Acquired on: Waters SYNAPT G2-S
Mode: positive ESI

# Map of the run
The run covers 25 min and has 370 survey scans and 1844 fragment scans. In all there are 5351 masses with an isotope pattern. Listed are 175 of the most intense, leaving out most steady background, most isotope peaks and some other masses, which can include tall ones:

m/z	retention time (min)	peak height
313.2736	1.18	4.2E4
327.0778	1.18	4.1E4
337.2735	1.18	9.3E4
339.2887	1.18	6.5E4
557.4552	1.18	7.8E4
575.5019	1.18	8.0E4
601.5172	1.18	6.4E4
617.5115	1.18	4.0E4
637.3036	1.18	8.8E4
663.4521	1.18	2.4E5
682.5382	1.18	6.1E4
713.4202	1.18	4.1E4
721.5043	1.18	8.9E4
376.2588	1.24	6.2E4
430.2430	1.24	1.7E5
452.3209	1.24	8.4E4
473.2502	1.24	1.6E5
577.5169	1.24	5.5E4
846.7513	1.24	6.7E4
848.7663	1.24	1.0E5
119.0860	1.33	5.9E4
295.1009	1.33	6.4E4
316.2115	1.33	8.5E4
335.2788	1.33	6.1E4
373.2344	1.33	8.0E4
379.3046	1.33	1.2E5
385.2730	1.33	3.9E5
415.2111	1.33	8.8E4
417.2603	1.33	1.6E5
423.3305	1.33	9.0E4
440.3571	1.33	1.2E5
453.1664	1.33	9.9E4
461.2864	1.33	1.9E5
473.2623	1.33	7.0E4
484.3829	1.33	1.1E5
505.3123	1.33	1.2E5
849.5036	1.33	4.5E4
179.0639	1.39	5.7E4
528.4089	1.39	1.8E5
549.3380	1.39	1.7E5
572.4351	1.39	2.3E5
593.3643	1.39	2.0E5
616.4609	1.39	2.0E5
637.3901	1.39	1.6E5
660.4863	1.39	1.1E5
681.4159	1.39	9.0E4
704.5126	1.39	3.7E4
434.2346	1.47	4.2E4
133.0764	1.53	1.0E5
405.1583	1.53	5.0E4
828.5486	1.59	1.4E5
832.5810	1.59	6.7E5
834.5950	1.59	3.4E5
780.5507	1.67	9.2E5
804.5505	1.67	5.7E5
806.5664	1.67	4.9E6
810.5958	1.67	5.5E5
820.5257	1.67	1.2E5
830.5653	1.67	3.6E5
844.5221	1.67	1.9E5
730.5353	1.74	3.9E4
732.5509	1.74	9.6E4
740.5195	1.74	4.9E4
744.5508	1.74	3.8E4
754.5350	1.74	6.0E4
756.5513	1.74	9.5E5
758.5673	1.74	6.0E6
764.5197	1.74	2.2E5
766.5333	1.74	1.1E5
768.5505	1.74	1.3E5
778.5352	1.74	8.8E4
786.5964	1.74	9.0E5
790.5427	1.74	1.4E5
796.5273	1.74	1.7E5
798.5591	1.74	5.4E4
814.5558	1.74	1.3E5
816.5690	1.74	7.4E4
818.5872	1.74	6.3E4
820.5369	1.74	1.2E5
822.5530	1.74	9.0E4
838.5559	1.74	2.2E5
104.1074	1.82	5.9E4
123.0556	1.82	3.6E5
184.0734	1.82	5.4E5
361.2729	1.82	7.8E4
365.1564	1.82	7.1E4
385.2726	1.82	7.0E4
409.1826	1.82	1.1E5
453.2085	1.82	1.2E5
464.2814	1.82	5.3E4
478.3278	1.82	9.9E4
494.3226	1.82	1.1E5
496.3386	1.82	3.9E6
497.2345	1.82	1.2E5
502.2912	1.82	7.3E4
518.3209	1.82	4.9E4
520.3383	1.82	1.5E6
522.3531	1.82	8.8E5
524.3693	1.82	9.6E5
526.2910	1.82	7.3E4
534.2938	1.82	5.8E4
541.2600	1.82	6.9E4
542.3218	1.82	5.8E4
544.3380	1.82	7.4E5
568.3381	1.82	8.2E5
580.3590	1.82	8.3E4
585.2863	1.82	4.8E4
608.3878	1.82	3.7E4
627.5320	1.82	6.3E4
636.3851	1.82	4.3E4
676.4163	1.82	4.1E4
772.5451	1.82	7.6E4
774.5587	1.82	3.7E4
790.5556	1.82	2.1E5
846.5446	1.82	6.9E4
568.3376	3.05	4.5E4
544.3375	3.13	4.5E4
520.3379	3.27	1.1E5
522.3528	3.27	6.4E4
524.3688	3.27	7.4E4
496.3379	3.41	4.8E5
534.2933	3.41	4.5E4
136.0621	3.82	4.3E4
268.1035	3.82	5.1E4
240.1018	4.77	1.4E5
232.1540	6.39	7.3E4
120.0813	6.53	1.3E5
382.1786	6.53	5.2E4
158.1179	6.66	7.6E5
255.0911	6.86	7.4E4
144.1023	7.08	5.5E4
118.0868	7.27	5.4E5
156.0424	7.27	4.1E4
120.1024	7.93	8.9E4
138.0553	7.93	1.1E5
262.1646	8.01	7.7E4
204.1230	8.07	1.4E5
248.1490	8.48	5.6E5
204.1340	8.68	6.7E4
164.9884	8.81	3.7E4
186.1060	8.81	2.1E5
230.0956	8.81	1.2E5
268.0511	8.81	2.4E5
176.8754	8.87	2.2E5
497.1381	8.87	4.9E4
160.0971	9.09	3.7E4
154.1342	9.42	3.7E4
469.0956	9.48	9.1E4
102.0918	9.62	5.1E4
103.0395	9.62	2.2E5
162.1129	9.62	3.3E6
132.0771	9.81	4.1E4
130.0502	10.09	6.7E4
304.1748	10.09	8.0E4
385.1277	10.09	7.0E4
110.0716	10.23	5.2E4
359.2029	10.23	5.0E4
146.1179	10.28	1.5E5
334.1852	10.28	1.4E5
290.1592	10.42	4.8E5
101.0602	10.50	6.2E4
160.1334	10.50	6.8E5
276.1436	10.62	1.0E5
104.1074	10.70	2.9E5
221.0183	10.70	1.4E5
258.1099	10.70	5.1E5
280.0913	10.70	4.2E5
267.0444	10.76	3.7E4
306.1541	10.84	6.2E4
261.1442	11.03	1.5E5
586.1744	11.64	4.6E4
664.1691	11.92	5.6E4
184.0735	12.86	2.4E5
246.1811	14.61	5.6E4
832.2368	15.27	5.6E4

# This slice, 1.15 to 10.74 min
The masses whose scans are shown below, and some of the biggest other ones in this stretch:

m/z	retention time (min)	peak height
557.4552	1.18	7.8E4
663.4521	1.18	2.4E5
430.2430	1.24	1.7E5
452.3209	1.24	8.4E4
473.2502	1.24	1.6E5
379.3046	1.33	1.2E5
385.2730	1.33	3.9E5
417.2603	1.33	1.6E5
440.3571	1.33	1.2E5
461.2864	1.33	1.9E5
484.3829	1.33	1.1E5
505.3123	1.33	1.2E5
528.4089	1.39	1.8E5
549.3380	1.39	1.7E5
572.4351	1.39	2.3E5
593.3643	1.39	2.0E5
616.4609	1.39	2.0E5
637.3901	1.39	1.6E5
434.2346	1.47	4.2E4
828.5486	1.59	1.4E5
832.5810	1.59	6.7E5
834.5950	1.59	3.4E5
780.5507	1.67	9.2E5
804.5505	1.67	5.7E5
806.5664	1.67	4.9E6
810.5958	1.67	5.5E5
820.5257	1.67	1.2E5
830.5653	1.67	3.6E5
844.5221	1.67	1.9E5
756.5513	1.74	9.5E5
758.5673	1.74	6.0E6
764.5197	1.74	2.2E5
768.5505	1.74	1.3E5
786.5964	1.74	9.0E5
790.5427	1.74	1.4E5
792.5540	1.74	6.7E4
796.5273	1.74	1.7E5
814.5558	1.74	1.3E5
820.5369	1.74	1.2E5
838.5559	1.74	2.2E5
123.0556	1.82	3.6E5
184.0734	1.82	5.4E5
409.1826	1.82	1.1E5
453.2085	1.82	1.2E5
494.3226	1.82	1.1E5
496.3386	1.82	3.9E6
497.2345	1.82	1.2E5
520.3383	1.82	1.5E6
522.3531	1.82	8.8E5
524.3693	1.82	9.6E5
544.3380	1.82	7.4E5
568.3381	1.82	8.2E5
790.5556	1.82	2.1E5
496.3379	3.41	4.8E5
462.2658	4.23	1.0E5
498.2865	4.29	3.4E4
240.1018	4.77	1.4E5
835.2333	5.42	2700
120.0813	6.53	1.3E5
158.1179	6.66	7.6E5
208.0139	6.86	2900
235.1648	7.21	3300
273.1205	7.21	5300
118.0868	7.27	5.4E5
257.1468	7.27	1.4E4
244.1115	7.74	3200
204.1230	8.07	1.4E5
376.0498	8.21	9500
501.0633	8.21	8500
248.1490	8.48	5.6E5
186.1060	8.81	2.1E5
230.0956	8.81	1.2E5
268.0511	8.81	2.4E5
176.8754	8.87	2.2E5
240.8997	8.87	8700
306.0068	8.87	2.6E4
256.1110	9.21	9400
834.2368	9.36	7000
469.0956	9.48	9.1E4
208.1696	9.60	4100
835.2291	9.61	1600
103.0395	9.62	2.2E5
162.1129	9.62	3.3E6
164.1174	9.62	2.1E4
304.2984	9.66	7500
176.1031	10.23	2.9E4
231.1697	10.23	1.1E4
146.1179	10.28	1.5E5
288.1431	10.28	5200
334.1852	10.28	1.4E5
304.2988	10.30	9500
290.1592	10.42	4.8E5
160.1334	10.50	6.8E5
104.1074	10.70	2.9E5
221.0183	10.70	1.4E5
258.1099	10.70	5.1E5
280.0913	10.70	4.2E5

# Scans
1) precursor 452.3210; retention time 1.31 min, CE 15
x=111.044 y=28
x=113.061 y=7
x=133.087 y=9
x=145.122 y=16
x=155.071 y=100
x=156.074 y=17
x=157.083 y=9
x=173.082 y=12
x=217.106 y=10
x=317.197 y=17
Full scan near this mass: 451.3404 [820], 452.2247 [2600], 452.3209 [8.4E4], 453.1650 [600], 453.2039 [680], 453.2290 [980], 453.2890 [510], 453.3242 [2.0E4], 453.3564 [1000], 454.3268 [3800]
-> Tentatively Bis[2-(2-butoxyethoxy)ethyl] hexandioate, CCCCOCCOCCOC(=O)CCCCC(=O)OCCOCCOCCCC or a related isomer (C22H42O8, [M+NH4]+). Confidence 0.58.
Fragment ions: 111.044 = C6H7O2+ | 113.061 = C6H9O2+ | 145.122 = C8H17O2+ | 155.071 = C8H11O3+ | 173.082 = C8H13O4+ | 217.106 = C10H17O5+
Ranked candidates for C22H42O8 [M+NH4]+: Bis[2-(2-butoxyethoxy)ethyl] hexandioate, CCCCOCCOCCOC(=O)CCCCC(=O)OCCOCCOCCCC: 21% | CCCCCCCCCCCC(=O)OCC(O)C1OCC(OCCO)C1OCCO: 16% | not listed: 63%

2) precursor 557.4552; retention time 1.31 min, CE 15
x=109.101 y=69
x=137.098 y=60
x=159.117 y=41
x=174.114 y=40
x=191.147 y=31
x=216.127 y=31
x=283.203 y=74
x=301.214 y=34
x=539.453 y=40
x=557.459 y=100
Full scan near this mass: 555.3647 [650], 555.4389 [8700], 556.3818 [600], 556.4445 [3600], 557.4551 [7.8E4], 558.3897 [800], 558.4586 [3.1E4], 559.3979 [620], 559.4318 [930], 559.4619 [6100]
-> Tentative composition C36H61O4+.

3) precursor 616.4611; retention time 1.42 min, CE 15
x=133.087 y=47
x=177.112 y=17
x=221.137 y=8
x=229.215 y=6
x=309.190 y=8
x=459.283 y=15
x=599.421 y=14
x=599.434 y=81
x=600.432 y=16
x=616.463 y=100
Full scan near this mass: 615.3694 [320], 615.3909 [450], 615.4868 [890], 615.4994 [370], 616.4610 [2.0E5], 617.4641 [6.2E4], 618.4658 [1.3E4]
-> Likely formula C30H62O11 ([M+NH4]+, ion C30H66NO11+). Confidence 0.94. Likely class: Organooxygen compounds.
Fragment ions: 133.087 = C6H13O3+ | 177.112 = C8H17O4+ | 221.137 = C10H21O5+ | 309.190 = C14H29O7+ | 459.283 = C20H43O11+ | 599.434 = C30H63O11+ (loss of NH3) | 600.432 = C29H62NO11+ (loss of CH4) | 616.463 = C30H66NO11+ (precursor)
Ranked candidates for C30H62O11 [M+NH4]+: CCCCCCCCCCOCCOCCOCCOCCOCCOCCOCCOCCOCCOCCO: 51% | not listed: 49%

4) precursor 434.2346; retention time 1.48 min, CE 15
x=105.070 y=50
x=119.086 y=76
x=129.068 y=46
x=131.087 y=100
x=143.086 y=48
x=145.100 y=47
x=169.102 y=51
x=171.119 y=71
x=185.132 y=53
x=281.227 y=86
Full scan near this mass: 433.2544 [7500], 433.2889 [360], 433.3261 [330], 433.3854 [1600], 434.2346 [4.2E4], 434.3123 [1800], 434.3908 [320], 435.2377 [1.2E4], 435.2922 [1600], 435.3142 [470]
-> Tentatively the lipid FA 22:7 amide of taurine (C24H35NO4S, [M+H]+). Confidence 0.85.
Fragment ions: 105.070 = C8H9+ | 119.086 = C9H11+ | 131.087 = C10H11+ | 143.086 = C11H11+ | 145.100 = C11H13+ | 169.102 = C13H13+ | 185.132 = C14H17+ | 281.227 = C21H29+

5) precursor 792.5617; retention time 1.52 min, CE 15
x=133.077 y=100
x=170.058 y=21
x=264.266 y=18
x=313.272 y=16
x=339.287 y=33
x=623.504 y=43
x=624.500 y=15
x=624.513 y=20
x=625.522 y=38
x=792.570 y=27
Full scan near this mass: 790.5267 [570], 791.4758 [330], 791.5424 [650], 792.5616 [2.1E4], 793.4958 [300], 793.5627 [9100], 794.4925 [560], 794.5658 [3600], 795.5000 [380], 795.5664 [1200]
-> No confident match or formula.

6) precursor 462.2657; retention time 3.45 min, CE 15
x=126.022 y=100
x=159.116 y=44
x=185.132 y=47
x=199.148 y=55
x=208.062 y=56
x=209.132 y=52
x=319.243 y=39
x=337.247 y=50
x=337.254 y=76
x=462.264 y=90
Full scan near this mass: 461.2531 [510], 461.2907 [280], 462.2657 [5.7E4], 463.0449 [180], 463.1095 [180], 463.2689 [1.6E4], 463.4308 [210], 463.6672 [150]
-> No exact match. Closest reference: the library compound, CC(CCC(=O)NCCS(=O)(=O)O)C1CCC2C3CCC4CCCCC4(C)C3CC(O)C12C ([M+H-H2O]+ 466.2986), shifted by -4.0313 (-H4). That gives C26H40NO4S+. Treat the relationship as a lead only.
Fragment ions: 126.022 = C2H8NO3S+ | 159.116 = C12H15+ | 185.132 = C14H17+ | 199.148 = C15H19+ | 208.062 = C10H10NO4+ | 209.132 = C16H17+ | 319.243 = C24H31+ | 462.264 = C26H40NO4S+ (precursor)

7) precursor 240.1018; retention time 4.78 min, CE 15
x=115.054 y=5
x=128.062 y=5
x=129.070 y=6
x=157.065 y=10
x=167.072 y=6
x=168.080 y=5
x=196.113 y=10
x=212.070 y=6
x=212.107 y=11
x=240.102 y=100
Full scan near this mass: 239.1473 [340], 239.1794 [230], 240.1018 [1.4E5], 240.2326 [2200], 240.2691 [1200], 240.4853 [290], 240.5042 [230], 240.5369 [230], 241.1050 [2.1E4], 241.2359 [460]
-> Tentative composition C15H14NO2+. Confidence 0.54.
Fragment ions: 115.054 = C9H7+ | 128.062 = C10H8+• | 129.070 = C10H9+ | 157.065 = C11H9O+ (loss of C4H5NO) | 167.072 = C12H9N+• | 168.080 = C12H10N+ (loss of C3H4O2) | 196.113 = C14H14N+ (loss of CO2) | 212.070 = C13H10NO2+ (loss of C2H4) | 212.107 = C14H14NO+ (loss of CO) | 240.102 = C15H14NO2+ (precursor)

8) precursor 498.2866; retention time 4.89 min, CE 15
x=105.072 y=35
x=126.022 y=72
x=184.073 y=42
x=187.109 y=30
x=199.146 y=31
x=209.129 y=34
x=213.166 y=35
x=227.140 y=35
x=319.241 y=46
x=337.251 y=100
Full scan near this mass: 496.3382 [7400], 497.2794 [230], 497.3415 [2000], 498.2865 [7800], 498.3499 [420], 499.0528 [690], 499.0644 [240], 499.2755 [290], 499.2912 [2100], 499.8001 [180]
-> Unknown.

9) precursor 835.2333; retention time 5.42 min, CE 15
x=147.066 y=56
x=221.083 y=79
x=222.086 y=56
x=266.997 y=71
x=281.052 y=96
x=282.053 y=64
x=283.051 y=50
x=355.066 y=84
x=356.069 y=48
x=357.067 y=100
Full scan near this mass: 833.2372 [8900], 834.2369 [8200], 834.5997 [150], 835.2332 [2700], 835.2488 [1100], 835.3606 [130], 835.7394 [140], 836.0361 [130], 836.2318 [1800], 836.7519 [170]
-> Reads as siloxane background ion. Confidence 0.95. The spectrum may be mixed.

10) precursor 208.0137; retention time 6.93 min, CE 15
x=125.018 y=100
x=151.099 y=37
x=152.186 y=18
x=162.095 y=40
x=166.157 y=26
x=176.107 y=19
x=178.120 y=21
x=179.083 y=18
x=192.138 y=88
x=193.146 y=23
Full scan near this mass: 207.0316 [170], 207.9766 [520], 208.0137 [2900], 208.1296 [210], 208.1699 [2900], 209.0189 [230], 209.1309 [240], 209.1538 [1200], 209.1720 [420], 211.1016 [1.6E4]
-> No confident match or formula. The spectrum may be mixed.

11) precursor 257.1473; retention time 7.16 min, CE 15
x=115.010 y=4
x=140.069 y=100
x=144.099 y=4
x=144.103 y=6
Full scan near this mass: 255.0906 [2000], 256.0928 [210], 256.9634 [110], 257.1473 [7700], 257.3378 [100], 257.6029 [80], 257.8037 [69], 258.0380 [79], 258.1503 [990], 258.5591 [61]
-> Ion formula C10H22N2NaO4+; adduct and structure open. This ion alone may not settle the call. Confidence 0.92.
Fragment ions: 140.069 = C5H11NNaO2+ | 144.103 = C7H14NO2+

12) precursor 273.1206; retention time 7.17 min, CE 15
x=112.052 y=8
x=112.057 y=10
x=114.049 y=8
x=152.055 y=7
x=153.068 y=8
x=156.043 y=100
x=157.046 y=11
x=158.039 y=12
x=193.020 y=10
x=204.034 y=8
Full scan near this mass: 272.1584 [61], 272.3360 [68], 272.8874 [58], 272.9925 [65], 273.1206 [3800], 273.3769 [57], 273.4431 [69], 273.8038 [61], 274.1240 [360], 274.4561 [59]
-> Comes out with scan 11, and together they fit one molecule, C10H22N2O4, as [M+Na]+ there and [M+K]+ here. That would make the ion C10H22KN2O4+.
Fragment ions: 112.052 = C4H11KN+ | 153.068 = C7H14KO+ | 156.043 = C5H11KNO2+

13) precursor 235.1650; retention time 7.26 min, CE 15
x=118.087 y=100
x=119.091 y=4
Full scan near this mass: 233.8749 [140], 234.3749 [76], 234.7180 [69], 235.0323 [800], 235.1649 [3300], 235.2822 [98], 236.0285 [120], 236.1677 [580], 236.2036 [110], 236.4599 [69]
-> Appears at about the same time as scan 11, and the two masses fit one molecule, C10H22N2O4, as [M+Na]+ there and [M+H]+ here. That would make the ion C10H23N2O4+.
Fragment ions: 118.087 = C5H12NO2+

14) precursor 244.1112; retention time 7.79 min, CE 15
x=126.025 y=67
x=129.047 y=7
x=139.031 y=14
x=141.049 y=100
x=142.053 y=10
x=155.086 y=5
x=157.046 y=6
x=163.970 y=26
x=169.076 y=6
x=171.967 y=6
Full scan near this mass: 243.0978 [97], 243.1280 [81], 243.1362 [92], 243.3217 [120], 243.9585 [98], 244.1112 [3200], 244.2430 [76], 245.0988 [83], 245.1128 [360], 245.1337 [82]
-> Likely S-methyl-ergothioneine, CSc1ncc(CC(C(=O)[O-])[N+](C)(C)C)[nH]1 (C10H17N3O2S, [M+H]+). Confidence 0.71.
Fragment ions: 126.025 = C5H6N2S+• | 141.049 = C6H9N2S+
Ranked candidates for C10H17N3O2S [M+H]+: S-methyl-ergothioneine, CSc1ncc(CC(C(=O)[O-])[N+](C)(C)C)[nH]1: 71% | not listed: 29%

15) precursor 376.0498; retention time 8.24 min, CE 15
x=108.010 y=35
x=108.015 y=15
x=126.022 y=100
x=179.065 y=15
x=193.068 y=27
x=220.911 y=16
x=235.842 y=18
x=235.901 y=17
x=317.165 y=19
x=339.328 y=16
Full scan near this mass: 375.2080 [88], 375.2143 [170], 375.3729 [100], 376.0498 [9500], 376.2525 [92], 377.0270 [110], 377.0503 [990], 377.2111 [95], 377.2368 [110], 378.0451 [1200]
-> No annotation.

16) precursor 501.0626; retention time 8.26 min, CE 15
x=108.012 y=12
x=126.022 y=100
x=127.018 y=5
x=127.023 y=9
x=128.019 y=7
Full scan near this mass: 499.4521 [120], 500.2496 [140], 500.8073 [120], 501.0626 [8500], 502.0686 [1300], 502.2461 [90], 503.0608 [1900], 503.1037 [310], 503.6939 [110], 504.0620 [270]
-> Tentative formulas, best first: C19H21N2O10S2+ 0.14.

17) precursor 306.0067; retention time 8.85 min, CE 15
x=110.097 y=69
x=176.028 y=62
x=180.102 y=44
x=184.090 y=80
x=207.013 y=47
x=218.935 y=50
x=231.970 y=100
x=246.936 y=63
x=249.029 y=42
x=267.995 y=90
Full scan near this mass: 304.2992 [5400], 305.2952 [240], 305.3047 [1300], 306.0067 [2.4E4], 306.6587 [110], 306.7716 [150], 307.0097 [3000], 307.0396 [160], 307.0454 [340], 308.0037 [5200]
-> Losses from the precursor: C3H9N to 246.936.

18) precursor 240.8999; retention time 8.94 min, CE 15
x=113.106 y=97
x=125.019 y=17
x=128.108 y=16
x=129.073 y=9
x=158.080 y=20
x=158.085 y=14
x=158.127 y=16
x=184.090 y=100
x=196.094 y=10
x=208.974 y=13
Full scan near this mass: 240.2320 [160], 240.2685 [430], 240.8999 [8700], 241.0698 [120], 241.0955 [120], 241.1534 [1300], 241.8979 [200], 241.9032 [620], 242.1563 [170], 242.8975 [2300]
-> Unassigned.

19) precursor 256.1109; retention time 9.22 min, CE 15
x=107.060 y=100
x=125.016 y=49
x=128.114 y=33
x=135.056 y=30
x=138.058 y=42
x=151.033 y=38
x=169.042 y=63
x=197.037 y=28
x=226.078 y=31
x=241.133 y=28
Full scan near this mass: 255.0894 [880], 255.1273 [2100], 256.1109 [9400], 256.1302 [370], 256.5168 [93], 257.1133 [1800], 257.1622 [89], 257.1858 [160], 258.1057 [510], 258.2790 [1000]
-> Low-mass fragments fit 107.060 C6H7N2+.

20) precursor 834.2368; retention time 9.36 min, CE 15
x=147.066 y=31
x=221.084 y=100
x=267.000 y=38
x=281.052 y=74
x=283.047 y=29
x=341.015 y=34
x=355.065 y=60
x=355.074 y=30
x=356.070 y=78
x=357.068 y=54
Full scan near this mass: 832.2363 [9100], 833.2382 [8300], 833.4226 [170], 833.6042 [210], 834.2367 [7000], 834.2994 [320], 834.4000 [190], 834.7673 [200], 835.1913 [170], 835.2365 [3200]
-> Reads as siloxane background ion. Confidence 0.95.

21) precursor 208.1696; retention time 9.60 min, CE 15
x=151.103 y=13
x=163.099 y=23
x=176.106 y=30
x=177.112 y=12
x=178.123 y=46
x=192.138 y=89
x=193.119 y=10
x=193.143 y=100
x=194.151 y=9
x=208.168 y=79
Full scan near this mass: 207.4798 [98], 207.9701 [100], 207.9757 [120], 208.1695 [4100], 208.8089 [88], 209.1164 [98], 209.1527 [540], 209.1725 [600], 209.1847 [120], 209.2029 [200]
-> No confident match or formula.

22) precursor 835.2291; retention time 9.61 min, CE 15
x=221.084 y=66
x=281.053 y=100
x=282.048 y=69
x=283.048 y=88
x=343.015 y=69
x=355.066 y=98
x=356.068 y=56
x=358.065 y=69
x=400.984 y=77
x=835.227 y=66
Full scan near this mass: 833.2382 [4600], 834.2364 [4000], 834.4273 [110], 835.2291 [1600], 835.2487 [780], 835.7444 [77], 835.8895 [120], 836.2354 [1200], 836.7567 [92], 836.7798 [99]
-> Reads as siloxane background ion. This scan alone may not settle the call. Confidence 0.93. The spectrum may be mixed.

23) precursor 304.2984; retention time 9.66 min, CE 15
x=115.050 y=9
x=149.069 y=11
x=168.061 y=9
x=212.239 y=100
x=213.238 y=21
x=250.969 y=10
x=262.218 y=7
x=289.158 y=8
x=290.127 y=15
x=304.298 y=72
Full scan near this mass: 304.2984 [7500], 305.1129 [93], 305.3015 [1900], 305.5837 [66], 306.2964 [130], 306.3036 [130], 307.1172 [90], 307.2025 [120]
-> Losses from the precursor: C3H9NO2 to 213.238. Tentative formulas, best first: C21H38N+ 0.13.

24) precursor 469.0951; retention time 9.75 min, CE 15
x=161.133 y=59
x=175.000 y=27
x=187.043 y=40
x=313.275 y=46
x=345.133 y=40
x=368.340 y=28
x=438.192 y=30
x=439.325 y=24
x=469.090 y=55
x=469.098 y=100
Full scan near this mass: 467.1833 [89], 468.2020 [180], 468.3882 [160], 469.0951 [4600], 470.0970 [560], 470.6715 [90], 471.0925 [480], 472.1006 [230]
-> Reads as inorganic or metal-containing ion. This scan alone may not settle the call. Confidence 0.78.

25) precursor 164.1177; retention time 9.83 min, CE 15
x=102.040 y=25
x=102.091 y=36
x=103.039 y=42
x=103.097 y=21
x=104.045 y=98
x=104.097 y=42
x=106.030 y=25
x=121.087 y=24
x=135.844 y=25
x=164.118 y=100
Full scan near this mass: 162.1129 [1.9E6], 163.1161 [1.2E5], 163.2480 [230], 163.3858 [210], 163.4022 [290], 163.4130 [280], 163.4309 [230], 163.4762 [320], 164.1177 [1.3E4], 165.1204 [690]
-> Losses from the precursor: C2H4O2 to 104.097.

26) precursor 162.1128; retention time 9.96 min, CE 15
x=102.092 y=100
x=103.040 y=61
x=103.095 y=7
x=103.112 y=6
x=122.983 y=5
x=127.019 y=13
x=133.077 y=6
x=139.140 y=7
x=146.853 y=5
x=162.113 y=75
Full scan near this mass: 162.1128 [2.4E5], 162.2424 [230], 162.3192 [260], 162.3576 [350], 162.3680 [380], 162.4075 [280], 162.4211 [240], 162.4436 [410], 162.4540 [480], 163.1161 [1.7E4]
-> Likely formula C7H16NO3 ([M]+, ion C7H16NO3+). This scan alone may not settle the call. Confidence 0.74.
Fragment ions: 102.092 = C5H12NO+ (loss of C2H4O2) | 103.040 = C4H7O3+ (loss of C3H9N) | 103.112 = C6H15O+ (loss of CHNO2) | 162.113 = C7H16NO3+ (precursor)
Ranked candidates for C7H16NO3 [M]+: CC(=O)OC(O)C[N+](C)(C)C (in silico): 12% | Carnitine, C[N+](C)(C)CC(O)CC(=O)O: 10% | (2-hydroxy-3-methoxy-3-oxopropyl)-trimethylazanium, COC(=O)C(O)C[N+](C)(C)C: 6% | not listed: 72%

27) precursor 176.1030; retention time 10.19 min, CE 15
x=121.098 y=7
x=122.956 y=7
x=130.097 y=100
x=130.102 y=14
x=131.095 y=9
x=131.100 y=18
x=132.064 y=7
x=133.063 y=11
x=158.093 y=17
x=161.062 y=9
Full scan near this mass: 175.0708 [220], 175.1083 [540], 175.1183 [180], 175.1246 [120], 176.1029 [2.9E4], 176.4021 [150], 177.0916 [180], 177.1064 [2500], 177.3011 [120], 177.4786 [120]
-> Tentative composition C6H14N3O3+. Confidence 0.58.
Fragment ions: 121.098 = C4H13N2O2+ (loss of C2HNO) | 130.097 = C5H12N3O+ (loss of CH2O2) | 158.093 = C6H12N3O2+ (loss of H2O)

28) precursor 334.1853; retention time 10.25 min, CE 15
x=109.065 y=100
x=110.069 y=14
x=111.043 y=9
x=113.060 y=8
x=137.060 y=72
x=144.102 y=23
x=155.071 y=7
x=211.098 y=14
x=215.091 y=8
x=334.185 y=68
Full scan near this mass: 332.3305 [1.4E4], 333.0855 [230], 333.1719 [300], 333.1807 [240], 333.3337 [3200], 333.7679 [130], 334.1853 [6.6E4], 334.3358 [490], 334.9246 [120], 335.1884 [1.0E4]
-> Tentatively the lipid CAR 8:1;O3 (C15H27NO7, [M+H]+). Confidence 0.65.
Fragment ions: 109.065 = C7H9O+ | 113.060 = C6H9O2+ | 137.060 = C8H9O2+ | 144.102 = C7H14NO2+ | 155.071 = C8H11O3+ | 215.091 = C10H15O5+ | 334.185 = C15H28NO7+ (precursor)

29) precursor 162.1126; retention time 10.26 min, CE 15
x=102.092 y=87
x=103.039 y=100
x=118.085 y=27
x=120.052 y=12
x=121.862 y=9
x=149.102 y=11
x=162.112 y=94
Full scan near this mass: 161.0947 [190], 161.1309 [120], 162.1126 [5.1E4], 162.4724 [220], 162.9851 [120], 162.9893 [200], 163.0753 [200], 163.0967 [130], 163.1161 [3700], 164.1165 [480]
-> Tentatively Carnitine, C[N+](C)(C)CC(O)CC(=O)O (C7H16NO3, [M]+). Confidence 0.59. Likely class: Organonitrogen compounds.
Fragment ions: 102.092 = C5H12NO+ (loss of C2H4O2) | 103.039 = C4H7O3+ (loss of C3H9N) | 162.112 = C7H16NO3+ (precursor)
Ranked candidates for C7H16NO3 [M]+: Carnitine, C[N+](C)(C)CC(O)CC(=O)O: 59% | C[N+](C)(C)CC(=O)OCCO (in silico): 3% | CC(=O)OC(O)C[N+](C)(C)C (in silico): 3% | not listed: 35%

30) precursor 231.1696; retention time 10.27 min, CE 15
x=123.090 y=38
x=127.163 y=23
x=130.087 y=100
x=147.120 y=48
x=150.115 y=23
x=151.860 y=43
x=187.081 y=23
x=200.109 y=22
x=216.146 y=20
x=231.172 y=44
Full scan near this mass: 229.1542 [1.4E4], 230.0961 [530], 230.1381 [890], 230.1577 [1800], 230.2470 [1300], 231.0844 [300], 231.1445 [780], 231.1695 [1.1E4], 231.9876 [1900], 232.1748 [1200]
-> Tentative composition C11H23N2O3+. This ion alone may not settle the call. Some main peaks are unassigned, so the spectrum may be mixed.

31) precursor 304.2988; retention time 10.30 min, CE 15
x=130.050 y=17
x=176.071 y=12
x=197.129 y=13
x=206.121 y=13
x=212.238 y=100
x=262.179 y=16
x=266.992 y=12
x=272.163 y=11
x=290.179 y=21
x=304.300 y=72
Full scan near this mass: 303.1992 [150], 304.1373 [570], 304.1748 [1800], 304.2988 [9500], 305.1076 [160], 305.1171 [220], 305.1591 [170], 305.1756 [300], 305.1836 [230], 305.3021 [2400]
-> Tentatively Benzododecinium, CCCCCCCCCCCC[N+](C)(C)Cc1ccccc1 or a related isomer (C21H38N, [M]+).

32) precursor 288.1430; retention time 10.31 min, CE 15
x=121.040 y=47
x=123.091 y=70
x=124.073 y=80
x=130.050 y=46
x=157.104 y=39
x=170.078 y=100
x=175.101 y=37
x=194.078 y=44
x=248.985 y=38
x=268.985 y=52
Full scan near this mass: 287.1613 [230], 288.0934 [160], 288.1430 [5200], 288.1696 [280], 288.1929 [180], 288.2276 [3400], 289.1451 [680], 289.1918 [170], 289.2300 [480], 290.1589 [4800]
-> Tentative composition C10H14N11+. This ion alone may not settle the call. Some main peaks are unassigned, so the spectrum may be mixed. The spectrum may be mixed.

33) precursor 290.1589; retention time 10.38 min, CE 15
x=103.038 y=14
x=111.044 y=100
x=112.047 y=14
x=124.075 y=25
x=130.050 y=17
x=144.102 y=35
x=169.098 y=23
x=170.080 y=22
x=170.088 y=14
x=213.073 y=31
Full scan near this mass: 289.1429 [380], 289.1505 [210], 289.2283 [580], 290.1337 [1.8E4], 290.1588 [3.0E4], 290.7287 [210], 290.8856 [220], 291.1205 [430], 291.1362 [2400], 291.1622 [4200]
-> Tentative composition C13H24NO6+. Confidence 0.70.
Fragment ions: 111.044 = C6H7O2+ | 124.075 = C7H10NO+ | 130.050 = C5H8NO3+ | 144.102 = C7H14NO2+ | 170.080 = C8H12NO3+

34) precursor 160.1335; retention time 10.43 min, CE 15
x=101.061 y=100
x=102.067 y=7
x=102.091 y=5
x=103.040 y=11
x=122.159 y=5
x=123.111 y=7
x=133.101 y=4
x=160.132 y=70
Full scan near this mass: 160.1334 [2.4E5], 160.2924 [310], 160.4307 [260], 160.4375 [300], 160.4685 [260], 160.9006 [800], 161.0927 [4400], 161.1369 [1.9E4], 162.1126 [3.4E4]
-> Ion formula C8H18NO2+; adduct and structure open. Confidence 0.92.
Fragment ions: 101.061 = C5H9O2+ (loss of C3H9N) | 102.091 = C5H12NO+ (loss of C3H6O) | 160.132 = C8H18NO2+ (precursor)

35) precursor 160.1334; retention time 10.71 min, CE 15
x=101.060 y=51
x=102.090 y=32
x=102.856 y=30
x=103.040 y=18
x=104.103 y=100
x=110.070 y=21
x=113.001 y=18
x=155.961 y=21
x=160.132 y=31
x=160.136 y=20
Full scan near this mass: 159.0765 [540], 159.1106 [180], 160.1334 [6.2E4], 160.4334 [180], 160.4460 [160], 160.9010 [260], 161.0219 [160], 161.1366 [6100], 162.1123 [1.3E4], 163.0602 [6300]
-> Ion formula C8H18NO2+; adduct and structure open. This scan alone may not settle the call. Some main peaks are unassigned, so the spectrum may be mixed.

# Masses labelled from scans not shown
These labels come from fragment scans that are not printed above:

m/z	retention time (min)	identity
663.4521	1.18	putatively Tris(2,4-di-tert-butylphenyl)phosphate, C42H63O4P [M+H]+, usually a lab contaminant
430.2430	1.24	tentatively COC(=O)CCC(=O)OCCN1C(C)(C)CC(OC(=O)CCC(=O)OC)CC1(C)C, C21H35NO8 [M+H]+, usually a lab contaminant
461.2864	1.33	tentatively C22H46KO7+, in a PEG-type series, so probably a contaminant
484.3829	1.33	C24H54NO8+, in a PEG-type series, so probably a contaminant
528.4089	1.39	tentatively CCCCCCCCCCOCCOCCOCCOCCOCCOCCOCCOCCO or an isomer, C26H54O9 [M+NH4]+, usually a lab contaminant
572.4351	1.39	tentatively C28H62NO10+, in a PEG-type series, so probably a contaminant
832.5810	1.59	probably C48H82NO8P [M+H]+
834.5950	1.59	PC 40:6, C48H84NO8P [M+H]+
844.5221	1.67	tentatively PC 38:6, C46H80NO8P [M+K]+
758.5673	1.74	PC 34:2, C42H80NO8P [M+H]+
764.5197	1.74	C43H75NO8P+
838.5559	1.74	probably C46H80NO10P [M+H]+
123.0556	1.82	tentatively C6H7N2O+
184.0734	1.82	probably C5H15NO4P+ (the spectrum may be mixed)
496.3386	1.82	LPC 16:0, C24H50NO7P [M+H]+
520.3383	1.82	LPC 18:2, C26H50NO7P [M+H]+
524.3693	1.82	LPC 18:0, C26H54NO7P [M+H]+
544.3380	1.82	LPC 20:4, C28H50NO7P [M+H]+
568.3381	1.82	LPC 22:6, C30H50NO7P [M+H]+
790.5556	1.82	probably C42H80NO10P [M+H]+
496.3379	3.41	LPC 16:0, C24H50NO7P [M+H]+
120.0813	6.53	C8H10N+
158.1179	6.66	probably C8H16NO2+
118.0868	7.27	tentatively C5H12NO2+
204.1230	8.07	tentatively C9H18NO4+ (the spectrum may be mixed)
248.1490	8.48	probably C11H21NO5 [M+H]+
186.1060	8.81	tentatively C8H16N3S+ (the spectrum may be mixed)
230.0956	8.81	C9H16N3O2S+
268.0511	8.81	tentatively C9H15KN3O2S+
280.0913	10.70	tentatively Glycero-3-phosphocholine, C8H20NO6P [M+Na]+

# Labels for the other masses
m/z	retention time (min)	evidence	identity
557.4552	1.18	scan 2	tentatively C36H61O4+
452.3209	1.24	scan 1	tentatively Bis[2-(2-butoxyethoxy)ethyl] hexandioate or an isomer, C22H42O8 [M+NH4]+, usually a lab contaminant
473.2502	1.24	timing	probably [M+K]+ of the molecule that gives 452.3209 (tentatively Bis[2-(2-butoxyethoxy)ethyl] hexandioate or an isomer), usually a lab contaminant
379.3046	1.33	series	probably a PEG-type polymer or detergent, in a series with steps of C2H4O
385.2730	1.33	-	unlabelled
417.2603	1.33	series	probably a PEG-type polymer or detergent, in a series with steps of C2H4O
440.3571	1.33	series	probably a PEG-type polymer or detergent, in a series with steps of C2H4O
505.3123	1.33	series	probably a PEG-type polymer or detergent, in a series with steps of C2H4O
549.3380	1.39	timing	probably [M+K]+ of the molecule that gives 528.4089 (tentatively CCCCCCCCCCOCCOCCOCCOCCOCCOCCOCCOCCO or an isomer), usually a lab contaminant
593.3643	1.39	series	probably a PEG-type polymer or detergent, in a series with steps of C2H4O
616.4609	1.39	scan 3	probably C30H62O11 [M+NH4]+, in a PEG-type series, so probably a contaminant
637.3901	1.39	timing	probably [M+K]+ of the molecule that gives 616.4609 (C30H62O11), in a PEG-type series, so probably a contaminant
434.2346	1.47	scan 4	tentatively FA 22:7 amide of taurine, C24H35NO4S [M+H]+
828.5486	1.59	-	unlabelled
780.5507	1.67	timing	probably [M+Na]+ of the molecule that gives 758.5673 (PC 34:2)
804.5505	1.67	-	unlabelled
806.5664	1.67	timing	probably [M+H]+ of the molecule that gives 844.5221 (tentatively PC 38:6)
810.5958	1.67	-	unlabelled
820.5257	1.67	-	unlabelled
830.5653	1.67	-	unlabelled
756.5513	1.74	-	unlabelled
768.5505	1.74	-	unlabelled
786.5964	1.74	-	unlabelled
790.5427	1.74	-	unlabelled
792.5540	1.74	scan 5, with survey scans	probably an isotope peak of 790.5556
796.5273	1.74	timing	probably [M+K]+ of the molecule that gives 758.5673 (PC 34:2)
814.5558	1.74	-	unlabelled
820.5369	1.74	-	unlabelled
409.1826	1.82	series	probably a PEG-type polymer or detergent, in a series with steps of C2H4O
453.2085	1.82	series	probably a PEG-type polymer or detergent, in a series with steps of C2H4O
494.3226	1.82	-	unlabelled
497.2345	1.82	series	probably a PEG-type polymer or detergent, in a series with steps of C2H4O
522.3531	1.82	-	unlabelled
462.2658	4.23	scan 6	C26H40NO4S+
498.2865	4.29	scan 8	unlabelled
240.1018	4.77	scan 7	tentatively C15H14NO2+
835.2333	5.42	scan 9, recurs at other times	probably a siloxane background ion (perhaps background, or a peak's tail)
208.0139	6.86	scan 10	unlabelled
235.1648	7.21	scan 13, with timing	probably [M+H]+ of the molecule that gives 257.1468 (C10H22N2O4)
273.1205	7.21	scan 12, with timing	probably [M+K]+ of the molecule that gives 257.1468 (C10H22N2O4)
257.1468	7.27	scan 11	probably C10H22N2NaO4+, which with 235.1648 and 273.1205 fits [M+Na]+ of C10H22N2O4
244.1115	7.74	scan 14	likely S-methyl-ergothioneine, C10H17N3O2S [M+H]+
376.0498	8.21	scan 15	unlabelled
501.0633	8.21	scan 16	unlabelled
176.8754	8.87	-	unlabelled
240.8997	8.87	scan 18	unlabelled
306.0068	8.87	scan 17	unlabelled
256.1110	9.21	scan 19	unlabelled
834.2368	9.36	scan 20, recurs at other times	probably a siloxane background ion (perhaps background, or a peak's tail)
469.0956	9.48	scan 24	probably an inorganic or metal-containing ion
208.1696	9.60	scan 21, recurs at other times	unlabelled (perhaps background, or a peak's tail)
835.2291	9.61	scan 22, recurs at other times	probably a siloxane background ion (perhaps background, or a peak's tail)
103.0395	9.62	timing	probably an in-source fragment of the molecule that gives 162.1129 (tentatively Carnitine)
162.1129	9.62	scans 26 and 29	tentatively Carnitine, C7H16NO3 [M]+
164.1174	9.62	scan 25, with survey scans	probably an isotope peak of 162.1129
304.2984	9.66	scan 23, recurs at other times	unlabelled (perhaps background, or a peak's tail)
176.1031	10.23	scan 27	tentatively C6H14N3O3+
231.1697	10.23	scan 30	tentatively C11H23N2O3+ (the spectrum may be mixed)
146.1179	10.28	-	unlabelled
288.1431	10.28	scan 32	tentatively C10H14N11+ (the spectrum may be mixed)
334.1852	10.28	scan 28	tentatively CAR 8:1;O3, C15H27NO7 [M+H]+
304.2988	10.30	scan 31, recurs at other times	tentatively Benzododecinium or an isomer, C21H38N [M]+, usually a lab contaminant (perhaps background, or a peak's tail)
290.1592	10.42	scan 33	tentatively C13H24NO6+
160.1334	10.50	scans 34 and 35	C8H18NO2+
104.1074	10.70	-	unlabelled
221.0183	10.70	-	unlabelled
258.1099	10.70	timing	probably [M+H]+ of the molecule that gives 280.0913 (tentatively Glycero-3-phosphocholine)

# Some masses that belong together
- At 1.24 min, 2 masses probably come from one molecule, tentatively Bis[2-(2-butoxyethoxy)ethyl] hexandioate or an isomer (C22H42O8), usually a lab contaminant: 452.3209 [M+NH4]+ and 473.2502 [M+K]+.
- At 1.39 min, 2 masses probably come from one molecule, tentatively CCCCCCCCCCOCCOCCOCCOCCOCCOCCOCCOCCO or an isomer (C26H54O9), usually a lab contaminant: 528.4089 [M+NH4]+ and 549.3380 [M+K]+.
- At 1.39 min, 2 masses probably come from one molecule, C30H62O11, in a PEG-type series, so probably a contaminant: 616.4609 [M+NH4]+ and 637.3901 [M+K]+.
- At 1.67 min, 2 masses probably come from one molecule, tentatively PC 38:6 (C46H80NO8P): 844.5221 [M+K]+ and 806.5664 [M+H]+.
- At 1.74 min, 3 masses probably come from one molecule, PC 34:2 (C42H80NO8P): 758.5673 [M+H]+, 780.5507 [M+Na]+ and 796.5273 [M+K]+.
- At 7.27 min, 3 masses probably come from one molecule, C10H22N2O4: 257.1468 [M+Na]+, 235.1648 [M+H]+ and 273.1205 [M+K]+.
- At 9.62 min, 2 masses probably come from one molecule, tentatively Carnitine (C7H16NO3): 162.1129 [M]+ and 103.0395 fragment.
- At 10.70 min, 2 masses probably come from one molecule, tentatively Glycero-3-phosphocholine (C8H20NO6P): 280.0913 [M+Na]+ and 258.1099 [M+H]+.